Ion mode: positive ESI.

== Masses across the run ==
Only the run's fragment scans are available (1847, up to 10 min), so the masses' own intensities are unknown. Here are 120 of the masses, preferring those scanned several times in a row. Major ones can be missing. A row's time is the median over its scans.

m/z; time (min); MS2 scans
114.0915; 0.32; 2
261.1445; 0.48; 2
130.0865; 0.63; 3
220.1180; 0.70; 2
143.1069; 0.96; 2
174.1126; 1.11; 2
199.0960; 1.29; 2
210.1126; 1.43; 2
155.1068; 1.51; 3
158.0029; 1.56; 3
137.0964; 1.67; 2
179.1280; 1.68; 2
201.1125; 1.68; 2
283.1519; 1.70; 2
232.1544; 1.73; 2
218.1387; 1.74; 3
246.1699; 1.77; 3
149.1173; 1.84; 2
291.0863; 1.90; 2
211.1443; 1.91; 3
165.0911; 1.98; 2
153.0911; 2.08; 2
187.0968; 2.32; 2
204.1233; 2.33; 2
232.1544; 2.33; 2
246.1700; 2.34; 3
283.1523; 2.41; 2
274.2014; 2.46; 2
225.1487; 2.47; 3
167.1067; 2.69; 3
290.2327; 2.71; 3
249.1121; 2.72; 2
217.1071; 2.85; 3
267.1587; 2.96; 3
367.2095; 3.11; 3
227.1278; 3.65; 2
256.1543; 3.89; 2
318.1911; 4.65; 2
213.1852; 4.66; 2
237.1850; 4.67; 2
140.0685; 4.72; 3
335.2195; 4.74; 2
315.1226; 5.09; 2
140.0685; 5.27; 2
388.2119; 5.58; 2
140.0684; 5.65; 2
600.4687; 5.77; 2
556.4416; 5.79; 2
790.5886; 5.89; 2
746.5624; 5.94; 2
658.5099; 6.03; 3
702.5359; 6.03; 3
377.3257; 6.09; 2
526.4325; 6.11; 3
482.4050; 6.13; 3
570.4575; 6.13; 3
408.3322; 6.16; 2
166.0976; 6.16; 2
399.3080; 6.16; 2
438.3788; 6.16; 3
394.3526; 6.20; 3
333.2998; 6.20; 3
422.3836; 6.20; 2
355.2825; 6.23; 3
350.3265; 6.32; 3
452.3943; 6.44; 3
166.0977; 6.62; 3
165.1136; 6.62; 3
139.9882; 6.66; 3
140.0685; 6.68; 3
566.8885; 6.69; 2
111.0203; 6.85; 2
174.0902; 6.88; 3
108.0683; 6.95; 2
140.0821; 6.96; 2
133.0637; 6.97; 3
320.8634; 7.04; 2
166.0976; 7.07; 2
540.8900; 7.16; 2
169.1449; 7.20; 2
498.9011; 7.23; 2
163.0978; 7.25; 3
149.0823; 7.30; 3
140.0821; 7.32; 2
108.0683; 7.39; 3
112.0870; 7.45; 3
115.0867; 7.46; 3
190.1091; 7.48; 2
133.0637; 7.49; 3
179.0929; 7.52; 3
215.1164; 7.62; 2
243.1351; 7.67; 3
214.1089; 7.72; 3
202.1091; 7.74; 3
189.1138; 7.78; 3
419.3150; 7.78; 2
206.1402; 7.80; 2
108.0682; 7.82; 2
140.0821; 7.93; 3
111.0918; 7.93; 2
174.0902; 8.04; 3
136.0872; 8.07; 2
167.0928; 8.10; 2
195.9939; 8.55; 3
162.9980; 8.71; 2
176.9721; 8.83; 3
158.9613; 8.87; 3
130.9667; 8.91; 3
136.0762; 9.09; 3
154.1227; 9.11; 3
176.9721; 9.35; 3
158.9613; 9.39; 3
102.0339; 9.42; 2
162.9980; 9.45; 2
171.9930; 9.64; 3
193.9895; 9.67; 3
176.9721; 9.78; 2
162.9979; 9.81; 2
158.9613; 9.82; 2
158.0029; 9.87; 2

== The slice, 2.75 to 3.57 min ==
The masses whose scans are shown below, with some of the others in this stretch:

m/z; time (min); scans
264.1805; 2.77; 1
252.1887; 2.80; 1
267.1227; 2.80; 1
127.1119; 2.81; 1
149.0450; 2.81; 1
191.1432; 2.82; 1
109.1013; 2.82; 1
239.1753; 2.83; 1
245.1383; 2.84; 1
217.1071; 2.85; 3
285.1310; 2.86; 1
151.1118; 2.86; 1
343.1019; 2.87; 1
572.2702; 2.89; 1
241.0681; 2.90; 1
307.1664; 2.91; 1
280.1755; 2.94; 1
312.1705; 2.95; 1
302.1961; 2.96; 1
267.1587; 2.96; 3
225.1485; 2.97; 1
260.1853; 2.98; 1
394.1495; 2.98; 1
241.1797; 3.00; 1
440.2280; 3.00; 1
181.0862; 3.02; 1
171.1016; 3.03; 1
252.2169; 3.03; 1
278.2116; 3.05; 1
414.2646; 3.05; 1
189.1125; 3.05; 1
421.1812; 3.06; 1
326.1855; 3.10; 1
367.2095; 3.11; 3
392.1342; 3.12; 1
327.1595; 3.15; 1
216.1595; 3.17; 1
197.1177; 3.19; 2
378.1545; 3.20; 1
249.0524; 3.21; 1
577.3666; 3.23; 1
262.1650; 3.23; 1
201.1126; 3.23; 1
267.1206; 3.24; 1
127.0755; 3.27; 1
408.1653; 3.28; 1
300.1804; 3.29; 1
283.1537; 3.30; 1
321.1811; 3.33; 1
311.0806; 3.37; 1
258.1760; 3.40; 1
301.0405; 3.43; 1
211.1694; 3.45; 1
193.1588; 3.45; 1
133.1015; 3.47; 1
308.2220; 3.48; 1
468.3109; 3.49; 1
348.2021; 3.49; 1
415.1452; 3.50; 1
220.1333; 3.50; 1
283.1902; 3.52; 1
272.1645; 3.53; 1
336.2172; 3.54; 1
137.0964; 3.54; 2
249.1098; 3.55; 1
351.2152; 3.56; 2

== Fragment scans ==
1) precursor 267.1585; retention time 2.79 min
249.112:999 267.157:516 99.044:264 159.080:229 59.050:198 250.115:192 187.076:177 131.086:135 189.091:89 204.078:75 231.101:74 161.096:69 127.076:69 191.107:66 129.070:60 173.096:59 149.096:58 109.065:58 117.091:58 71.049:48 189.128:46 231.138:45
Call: Small ions: 149.096 C10H13O+, 131.086 C10H11+, 127.076 C7H11O2+, 99.044 C5H7O2+, 59.050 C3H7O+.

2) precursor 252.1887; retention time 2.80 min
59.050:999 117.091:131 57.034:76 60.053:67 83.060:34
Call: Likely formula C12H26O5 ([M+H]+, ion C12H27O5+). Class: Organooxygen compounds. The selected precursor is its M+1 isotope peak.

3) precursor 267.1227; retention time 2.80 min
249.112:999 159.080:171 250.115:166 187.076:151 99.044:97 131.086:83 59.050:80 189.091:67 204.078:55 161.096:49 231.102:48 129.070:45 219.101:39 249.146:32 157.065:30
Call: Likely formula C14H18O5 ([M+H]+, ion C14H19O5+).

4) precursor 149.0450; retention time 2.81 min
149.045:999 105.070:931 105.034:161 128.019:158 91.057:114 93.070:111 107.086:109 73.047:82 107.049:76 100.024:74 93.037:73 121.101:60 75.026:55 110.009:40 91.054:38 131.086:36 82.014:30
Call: Unassigned.

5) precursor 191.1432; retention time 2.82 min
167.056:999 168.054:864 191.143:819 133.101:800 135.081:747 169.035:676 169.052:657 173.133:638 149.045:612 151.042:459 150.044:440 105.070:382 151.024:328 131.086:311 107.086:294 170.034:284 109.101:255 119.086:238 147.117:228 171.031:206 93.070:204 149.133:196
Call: Losses from the precursor: H2O to 173.133, C2H2O to 149.133, C4H8 to 135.081. The ion is C13H19O+.

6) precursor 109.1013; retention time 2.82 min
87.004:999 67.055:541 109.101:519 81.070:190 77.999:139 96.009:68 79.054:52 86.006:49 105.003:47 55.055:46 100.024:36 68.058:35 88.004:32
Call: Losses from the precursor: C2H4 to 81.070, C3H6 to 67.055. The ion is C8H13+. A better scan would help confirm this.

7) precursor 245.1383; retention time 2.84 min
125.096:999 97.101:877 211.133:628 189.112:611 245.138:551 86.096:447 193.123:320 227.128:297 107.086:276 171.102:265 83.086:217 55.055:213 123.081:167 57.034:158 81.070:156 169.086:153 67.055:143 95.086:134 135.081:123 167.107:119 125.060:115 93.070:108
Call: Losses from the precursor: H2O to 227.128, C6H10O5 to 83.086. Small ions: 171.102 C9H15O3+, 125.096 C8H13O+, 107.086 C8H11+, 97.101 C7H13+, 86.096 C5H12N+. Commonly read as 86.096 (leucine or isoleucine immonium), though other structures fit.

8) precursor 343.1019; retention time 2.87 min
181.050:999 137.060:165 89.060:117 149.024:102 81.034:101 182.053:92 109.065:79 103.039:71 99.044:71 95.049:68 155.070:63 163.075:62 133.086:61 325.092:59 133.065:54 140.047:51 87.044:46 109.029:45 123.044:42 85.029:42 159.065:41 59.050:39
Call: Best ion formula, uncertain: C15H19O9+.
Structure candidates, most likely first: COc1cc(C(=O)OCC2OC(O)C(O)C(O)C2O)cc(OC)c1O as [M+H-H2O]+ (0.21); COc1cc2cc(OC)c1OC1OC(COC2=O)C(O)C(O)C1O as [M+H]+ (0.04); Benzoic acid + 1O, 2MeO, O-Hex, COc1cc(C(=O)OC2OC(CO)C(O)C(O)C2O)cc(OC)c1O as [M+H-H2O]+ (0.03); other (0.72)

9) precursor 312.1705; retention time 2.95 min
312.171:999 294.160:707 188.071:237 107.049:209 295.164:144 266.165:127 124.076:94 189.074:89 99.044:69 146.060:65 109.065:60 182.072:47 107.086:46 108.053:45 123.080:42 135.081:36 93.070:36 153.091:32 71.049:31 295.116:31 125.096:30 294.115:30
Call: The ion is C18H22N3O2+.

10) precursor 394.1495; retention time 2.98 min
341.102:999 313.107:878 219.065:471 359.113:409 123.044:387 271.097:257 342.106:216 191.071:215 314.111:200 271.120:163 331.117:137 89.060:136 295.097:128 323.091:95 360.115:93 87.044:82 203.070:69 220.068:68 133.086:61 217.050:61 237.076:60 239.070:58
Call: Likely formula C19H20O8 ([M+NH4]+, ion C19H24NO8+).

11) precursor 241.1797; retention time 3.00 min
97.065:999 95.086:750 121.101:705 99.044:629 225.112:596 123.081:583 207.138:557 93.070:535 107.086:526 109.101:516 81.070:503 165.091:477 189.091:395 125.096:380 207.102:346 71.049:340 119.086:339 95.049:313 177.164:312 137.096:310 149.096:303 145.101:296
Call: The ion is C14H25O3+.

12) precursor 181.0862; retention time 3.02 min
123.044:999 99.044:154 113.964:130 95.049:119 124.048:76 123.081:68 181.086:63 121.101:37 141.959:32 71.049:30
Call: The ion is C10H13O3+.

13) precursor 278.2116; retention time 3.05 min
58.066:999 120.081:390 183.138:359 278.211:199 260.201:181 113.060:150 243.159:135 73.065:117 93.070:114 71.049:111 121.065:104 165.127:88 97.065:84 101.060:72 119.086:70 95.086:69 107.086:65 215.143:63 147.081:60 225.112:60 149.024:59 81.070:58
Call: Likely formula C17H27NO2 ([M+H]+, ion C17H28NO2+).
Structure candidates for C17H27NO2 [M+H]+, most likely first: CC1CCCC2(C)CC3OC(=O)C(CN(C)C)C3C=C12 (0.21); Venlafaxine, COc1ccc(C(CN(C)C)C2(O)CCCCC2)cc1 (0.16); CC1=CC2OC(=O)C(CN(C)C)C2CCC(C)=CCC1 (0.04); other (0.59)

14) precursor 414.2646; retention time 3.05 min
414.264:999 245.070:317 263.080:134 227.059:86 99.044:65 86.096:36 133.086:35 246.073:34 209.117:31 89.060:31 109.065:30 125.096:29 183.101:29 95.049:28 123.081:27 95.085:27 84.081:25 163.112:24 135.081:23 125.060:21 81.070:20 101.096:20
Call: Small ions: 133.086 C6H13O3+, 109.065 C7H9O+, 99.044 C5H7O2+, 89.060 C4H9O2+, 86.096 C5H12N+.

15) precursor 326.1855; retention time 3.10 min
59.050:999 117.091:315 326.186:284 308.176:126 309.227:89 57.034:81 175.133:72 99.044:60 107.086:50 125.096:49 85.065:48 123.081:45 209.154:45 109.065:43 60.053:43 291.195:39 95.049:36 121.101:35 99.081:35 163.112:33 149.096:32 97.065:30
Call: Losses from the precursor: H2O to 308.176. Small ions: 117.091 C6H13O2+, 107.086 C8H11+, 99.044 C5H7O2+, 59.050 C3H7O+, 57.034 C3H5O+. Ranked ion formulas (unconfirmed): C19H24N3O2+, score 0.28.

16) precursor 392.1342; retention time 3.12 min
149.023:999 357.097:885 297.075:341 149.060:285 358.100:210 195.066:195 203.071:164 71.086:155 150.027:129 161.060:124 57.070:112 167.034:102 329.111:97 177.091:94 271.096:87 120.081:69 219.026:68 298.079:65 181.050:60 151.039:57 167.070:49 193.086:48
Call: Likely formula C19H18O8 ([M+NH4]+, ion C19H22NO8+).

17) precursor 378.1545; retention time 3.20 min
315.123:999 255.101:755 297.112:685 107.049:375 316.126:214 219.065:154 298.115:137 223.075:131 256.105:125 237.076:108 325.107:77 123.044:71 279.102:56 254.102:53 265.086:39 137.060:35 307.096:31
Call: Likely formula C19H20O7 ([M+NH4]+, ion C19H24NO7+).

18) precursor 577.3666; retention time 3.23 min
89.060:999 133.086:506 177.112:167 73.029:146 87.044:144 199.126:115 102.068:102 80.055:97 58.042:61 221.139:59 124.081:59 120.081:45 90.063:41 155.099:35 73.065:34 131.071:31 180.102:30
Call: Small ions: 133.086 C6H13O3+, 89.060 C4H9O2+, 87.044 C4H7O2+, 73.029 C3H5O2+. Commonly read as 133.086 (polyethylene glycol unit), 89.060 (polyethylene glycol unit), though other structures fit.

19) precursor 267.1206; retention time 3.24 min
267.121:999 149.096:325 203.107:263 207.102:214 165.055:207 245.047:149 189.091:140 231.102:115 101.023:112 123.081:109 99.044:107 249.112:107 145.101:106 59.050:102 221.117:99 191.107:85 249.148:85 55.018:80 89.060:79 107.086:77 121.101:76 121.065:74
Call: Likely formula C12H20O5 ([M+Na]+, ion C12H20NaO5+). This ion alone may not settle the call.

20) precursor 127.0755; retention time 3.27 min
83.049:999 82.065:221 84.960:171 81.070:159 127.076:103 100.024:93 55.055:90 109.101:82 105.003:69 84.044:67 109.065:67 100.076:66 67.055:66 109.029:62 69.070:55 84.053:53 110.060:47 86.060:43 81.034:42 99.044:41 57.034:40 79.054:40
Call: Losses from the precursor: CH2O2 to 81.070. The ion is C7H11O2+. A better scan would help confirm this.
Structure candidates for C7H10O2 [M+H]+, most likely first: 5-methyl-3-oxohex-4-enal, CC(C)=CC(=O)CC=O (0.15); ethenyl 3-methylbut-2-enoate, C=COC(=O)C=C(C)C (0.07); other (0.78)

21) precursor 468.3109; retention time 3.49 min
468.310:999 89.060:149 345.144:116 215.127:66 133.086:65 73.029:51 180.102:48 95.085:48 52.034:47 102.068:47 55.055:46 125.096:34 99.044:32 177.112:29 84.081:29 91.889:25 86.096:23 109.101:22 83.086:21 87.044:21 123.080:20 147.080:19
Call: Best ion formula, uncertain: C29H42NO4+.

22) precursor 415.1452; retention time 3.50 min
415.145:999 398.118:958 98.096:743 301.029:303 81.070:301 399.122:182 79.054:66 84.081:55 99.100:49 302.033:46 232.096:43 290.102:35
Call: [M+H]+, C17H20F6N2O3, O=C(NCC1CCCCN1)c1cc(OCC(F)(F)F)ccc1OCC(F)(F)F, flecainide [level 2]

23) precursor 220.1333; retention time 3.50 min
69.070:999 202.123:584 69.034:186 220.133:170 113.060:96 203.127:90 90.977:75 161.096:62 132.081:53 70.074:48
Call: Likely formula C13H17NO2 ([M+H]+, ion C13H18NO2+).

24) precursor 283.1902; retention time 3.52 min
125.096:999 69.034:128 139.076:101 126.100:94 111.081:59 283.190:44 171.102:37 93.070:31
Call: Likely formula C16H26O4 ([M+H]+, ion C16H27O4+).

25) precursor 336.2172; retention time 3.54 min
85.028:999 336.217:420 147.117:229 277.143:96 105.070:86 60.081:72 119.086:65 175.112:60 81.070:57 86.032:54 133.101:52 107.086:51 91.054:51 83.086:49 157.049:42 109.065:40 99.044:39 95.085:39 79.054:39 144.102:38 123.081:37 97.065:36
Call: The ion is C19H30NO4+.

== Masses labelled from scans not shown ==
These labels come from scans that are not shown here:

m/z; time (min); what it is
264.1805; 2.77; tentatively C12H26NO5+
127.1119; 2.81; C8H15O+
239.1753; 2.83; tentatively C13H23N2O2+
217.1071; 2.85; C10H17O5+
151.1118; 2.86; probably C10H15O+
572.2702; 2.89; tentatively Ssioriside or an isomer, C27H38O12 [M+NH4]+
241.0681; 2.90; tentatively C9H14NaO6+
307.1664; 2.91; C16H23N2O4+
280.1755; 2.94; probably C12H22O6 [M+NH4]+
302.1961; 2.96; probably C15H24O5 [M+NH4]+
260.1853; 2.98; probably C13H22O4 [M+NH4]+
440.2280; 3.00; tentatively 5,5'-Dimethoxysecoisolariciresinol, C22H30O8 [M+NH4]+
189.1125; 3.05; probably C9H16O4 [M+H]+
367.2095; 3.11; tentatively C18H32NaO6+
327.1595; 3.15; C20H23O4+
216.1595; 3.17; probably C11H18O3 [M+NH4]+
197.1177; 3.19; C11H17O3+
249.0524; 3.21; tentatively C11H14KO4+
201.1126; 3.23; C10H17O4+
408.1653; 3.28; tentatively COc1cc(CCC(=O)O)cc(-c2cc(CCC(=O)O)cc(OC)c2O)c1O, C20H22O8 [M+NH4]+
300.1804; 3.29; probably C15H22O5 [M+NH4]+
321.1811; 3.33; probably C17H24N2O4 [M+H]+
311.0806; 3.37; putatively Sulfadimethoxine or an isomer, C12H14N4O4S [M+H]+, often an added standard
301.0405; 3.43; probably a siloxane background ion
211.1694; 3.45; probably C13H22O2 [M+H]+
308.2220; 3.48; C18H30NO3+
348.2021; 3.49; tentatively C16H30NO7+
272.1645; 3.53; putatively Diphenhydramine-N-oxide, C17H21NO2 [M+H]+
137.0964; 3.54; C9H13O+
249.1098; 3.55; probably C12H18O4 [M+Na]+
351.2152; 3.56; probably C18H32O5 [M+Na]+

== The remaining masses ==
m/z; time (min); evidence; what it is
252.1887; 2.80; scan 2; perhaps an isotope peak of C12H27O5+
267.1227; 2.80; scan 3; probably C14H18O5 [M+H]+
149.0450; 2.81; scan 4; unassigned
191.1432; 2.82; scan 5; probably C13H19O+
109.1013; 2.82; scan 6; probably C8H13+
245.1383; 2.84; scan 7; unassigned
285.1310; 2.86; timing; probably [M+Na]+ of the molecule that gives 280.1755 (C12H22O6)
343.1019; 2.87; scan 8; tentatively C15H19O9+
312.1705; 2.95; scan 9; C18H22N3O2+
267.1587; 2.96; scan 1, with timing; probably [M+H-H2O]+ of the molecule that gives 302.1961 (C15H24O5)
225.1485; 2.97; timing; probably [M+H-H2O]+ of the molecule that gives 260.1853 (C13H22O4)
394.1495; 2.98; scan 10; probably C19H20O8 [M+NH4]+
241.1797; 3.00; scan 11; C14H25O3+
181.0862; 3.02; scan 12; C10H13O3+
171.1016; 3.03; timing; probably [M+H-H2O]+ of the molecule that gives 189.1125 (C9H16O4)
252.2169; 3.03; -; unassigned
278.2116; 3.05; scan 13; probably C17H27NO2 [M+H]+
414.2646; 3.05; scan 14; unassigned
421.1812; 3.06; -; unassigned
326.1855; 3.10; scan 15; unassigned
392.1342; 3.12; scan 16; probably C19H18O8 [M+NH4]+
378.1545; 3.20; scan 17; probably C19H20O7 [M+NH4]+
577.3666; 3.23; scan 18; unassigned
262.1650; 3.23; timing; probably [M+NH4]+ of the molecule that gives 267.1206 (C12H20O5)
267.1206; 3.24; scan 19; probably C12H20O5 [M+Na]+
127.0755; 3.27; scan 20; probably C7H11O2+
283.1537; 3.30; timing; probably [M+H]+ of the molecule that gives 300.1804 (C15H22O5)
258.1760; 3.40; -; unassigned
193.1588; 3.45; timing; probably [M+H-H2O]+ of the molecule that gives 211.1694 (C13H22O2)
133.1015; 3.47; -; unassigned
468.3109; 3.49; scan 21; tentatively C29H42NO4+
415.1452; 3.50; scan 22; putatively flecainide, C17H20F6N2O3 [M+H]+
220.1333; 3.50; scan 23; probably C13H17NO2 [M+H]+
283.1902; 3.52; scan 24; probably C16H26O4 [M+H]+
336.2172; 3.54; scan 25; C19H30NO4+

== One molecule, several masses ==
- At 2.94 min, 2 masses probably come from one molecule, C12H22O6: 280.1755 [M+NH4]+ and 285.1310 [M+Na]+.
- At 2.96 min, 2 masses probably come from one molecule, C15H24O5: 302.1961 [M+NH4]+ and 267.1587 [M+H-H2O]+.
- At 2.98 min, 2 masses probably come from one molecule, C13H22O4: 260.1853 [M+NH4]+ and 225.1485 [M+H-H2O]+.
- At 3.05 min, 2 masses probably come from one molecule, C9H16O4: 189.1125 [M+H]+ and 171.1016 [M+H-H2O]+.
- At 3.24 min, 2 masses probably come from one molecule, C12H20O5: 267.1206 [M+Na]+ and 262.1650 [M+NH4]+.
- At 3.29 min, 2 masses probably come from one molecule, C15H22O5: 300.1804 [M+NH4]+ and 283.1537 [M+H]+.
- At 3.45 min, 2 masses probably come from one molecule, C13H22O2: 211.1694 [M+H]+ and 193.1588 [M+H-H2O]+.